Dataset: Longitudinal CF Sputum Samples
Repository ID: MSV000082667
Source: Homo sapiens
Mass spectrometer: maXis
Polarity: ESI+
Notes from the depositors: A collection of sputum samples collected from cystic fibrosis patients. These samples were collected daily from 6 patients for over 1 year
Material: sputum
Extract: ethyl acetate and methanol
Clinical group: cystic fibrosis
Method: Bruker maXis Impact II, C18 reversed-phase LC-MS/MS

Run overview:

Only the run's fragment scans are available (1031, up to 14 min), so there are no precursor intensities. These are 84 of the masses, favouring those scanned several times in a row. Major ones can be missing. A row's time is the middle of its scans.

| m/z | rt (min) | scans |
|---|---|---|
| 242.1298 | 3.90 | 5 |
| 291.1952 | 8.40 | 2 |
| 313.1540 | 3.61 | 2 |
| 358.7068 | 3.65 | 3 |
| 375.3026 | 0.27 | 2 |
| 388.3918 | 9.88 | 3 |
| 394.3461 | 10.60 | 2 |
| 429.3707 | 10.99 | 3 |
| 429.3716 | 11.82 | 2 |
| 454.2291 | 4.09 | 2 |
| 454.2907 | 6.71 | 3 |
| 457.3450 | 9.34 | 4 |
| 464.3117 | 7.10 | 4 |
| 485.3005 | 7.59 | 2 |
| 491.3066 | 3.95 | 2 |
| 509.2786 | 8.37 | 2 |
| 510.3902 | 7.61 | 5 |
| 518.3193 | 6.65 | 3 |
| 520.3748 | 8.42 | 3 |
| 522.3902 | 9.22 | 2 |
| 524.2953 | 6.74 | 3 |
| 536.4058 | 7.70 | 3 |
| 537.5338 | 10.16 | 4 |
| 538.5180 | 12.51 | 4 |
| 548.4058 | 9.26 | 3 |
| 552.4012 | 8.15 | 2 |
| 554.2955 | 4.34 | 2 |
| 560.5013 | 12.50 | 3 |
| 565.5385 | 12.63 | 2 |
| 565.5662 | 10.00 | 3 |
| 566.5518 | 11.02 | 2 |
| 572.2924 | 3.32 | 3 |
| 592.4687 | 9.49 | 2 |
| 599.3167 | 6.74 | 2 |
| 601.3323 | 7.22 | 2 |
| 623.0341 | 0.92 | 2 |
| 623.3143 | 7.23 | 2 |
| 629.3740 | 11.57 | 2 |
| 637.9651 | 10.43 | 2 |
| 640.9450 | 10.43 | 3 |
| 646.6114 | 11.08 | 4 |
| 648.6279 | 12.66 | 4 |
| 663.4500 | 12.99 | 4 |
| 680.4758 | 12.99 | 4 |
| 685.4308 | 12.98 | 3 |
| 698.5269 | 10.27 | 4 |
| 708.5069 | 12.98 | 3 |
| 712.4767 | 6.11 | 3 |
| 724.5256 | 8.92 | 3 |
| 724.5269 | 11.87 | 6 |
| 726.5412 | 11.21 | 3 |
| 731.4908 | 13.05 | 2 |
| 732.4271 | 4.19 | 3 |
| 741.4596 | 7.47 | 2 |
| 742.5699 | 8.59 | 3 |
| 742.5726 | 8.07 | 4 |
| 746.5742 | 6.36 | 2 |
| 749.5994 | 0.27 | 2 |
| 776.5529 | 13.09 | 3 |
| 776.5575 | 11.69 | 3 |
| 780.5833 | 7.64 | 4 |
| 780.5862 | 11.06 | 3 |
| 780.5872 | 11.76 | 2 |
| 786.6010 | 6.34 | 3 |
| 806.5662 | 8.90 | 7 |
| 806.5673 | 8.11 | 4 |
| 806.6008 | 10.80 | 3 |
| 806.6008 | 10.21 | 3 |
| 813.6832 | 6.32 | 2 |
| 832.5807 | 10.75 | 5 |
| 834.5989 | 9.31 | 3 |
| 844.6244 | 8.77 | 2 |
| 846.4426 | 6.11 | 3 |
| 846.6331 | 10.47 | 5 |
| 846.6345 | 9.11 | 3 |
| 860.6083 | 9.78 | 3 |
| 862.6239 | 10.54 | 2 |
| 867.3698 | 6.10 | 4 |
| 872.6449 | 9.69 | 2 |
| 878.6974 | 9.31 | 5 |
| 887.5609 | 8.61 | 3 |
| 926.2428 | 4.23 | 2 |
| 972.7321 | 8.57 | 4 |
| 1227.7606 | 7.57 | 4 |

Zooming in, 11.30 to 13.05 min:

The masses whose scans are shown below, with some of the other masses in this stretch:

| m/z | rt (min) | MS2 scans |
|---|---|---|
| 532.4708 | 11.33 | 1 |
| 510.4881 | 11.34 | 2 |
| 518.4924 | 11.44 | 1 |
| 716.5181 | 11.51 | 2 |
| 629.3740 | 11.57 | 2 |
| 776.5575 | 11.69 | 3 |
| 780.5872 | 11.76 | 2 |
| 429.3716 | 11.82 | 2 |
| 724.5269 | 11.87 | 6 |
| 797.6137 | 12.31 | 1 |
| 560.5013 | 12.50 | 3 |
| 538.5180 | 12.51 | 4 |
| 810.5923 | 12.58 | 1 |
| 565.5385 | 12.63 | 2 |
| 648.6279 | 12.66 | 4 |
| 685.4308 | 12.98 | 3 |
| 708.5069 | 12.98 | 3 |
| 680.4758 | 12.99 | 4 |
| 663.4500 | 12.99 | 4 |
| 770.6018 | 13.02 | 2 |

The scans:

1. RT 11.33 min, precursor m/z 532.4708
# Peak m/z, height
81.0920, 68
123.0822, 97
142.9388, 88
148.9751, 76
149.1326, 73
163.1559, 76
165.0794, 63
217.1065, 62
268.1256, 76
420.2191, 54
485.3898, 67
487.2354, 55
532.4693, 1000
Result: Ion formula probably C32H63NNaO3+. Another ion of the same compound would help confirm this.

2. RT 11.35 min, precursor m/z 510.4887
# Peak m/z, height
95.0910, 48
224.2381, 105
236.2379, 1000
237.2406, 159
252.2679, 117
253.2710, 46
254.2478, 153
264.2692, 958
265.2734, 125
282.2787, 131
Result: Cer 32:1;O2, C32H63NO3, [M+H]+; ceramide by its class-specific fragments.

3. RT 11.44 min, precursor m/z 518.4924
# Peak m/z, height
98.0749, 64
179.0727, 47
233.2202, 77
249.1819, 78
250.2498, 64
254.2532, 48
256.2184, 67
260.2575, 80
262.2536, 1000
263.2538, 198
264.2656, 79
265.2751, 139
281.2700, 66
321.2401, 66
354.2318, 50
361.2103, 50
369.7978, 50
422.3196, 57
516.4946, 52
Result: Composition C34H64NO2+; not identified further. Confidence 1.00.

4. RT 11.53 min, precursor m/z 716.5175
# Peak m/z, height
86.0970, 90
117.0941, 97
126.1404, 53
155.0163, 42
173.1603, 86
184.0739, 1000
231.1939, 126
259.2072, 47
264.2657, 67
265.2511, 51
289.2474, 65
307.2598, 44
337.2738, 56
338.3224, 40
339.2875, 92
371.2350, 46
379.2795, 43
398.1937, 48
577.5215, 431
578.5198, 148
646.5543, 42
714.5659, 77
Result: Ion formula probably C39H75NO8P+. Confidence 0.80.

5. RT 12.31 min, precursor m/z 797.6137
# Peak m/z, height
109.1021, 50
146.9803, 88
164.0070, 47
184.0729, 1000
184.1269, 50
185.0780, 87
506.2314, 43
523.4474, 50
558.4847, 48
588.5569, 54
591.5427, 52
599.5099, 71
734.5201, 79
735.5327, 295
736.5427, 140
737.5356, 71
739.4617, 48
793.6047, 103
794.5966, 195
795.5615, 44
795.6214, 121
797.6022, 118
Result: Ion formula probably C45H86N2O7P+.

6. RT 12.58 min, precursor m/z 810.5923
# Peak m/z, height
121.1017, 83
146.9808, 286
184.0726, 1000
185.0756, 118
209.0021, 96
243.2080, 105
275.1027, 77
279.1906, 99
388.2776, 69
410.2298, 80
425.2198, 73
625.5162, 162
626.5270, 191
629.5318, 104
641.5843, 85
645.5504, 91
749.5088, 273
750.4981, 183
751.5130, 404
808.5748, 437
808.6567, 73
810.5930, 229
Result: Ion formula probably C46H85NO8P+. A better scan would help confirm this.

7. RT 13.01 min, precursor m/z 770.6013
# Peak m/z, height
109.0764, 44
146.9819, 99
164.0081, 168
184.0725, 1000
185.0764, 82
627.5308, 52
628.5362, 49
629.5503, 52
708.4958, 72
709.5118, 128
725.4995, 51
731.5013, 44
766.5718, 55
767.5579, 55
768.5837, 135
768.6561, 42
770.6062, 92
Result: Probably PC O-36:3, C44H84NO7P, as [M+H]+. Confidence 0.74.

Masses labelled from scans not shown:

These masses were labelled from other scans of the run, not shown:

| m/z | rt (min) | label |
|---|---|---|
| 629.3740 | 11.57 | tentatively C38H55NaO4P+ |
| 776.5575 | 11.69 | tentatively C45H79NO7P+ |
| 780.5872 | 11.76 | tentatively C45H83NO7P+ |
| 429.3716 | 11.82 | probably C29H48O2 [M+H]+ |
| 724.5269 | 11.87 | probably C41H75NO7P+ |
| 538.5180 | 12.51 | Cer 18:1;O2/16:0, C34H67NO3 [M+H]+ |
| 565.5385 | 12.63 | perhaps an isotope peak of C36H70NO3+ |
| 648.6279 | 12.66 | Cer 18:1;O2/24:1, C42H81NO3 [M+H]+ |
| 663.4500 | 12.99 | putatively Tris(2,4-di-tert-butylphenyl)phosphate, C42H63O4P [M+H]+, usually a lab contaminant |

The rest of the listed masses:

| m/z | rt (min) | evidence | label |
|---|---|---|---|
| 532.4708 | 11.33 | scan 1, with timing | probably [M+Na]+ of the molecule that gives 510.4881 (Cer 32:1;O2) |
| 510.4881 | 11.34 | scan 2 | Cer 32:1;O2, C32H63NO3 [M+H]+ |
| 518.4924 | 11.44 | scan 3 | C34H64NO2+ |
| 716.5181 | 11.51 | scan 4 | tentatively C39H75NO8P+ |
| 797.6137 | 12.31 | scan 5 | tentatively C45H86N2O7P+ |
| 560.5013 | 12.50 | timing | probably [M+Na]+ of the molecule that gives 538.5180 (Cer 18:1;O2/16:0) |
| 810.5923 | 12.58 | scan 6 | tentatively C46H85NO8P+ |
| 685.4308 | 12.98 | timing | probably [M+Na]+ of the molecule that gives 663.4500 (putatively Tris(2,4-di-tert-butylphenyl)phosphate), usually a lab contaminant |
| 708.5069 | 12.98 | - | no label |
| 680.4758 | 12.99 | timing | probably [M+NH4]+ of the molecule that gives 663.4500 (putatively Tris(2,4-di-tert-butylphenyl)phosphate), usually a lab contaminant |
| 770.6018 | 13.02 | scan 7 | likely PC O-36:3, C44H84NO7P [M+H]+ |

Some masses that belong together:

- At 11.34 min, 2 masses probably come from one molecule, Cer 32:1;O2 (C32H63NO3): 510.4881 [M+H]+ and 532.4708 [M+Na]+.
- At 12.51 min, 2 masses probably come from one molecule, Cer 18:1;O2/16:0 (C34H67NO3): 538.5180 [M+H]+ and 560.5013 [M+Na]+.
- At 12.99 min, 3 masses probably come from one molecule, putatively Tris(2,4-di-tert-butylphenyl)phosphate (C42H63O4P), usually a lab contaminant: 663.4500 [M+H]+, 685.4308 [M+Na]+ and 680.4758 [M+NH4]+.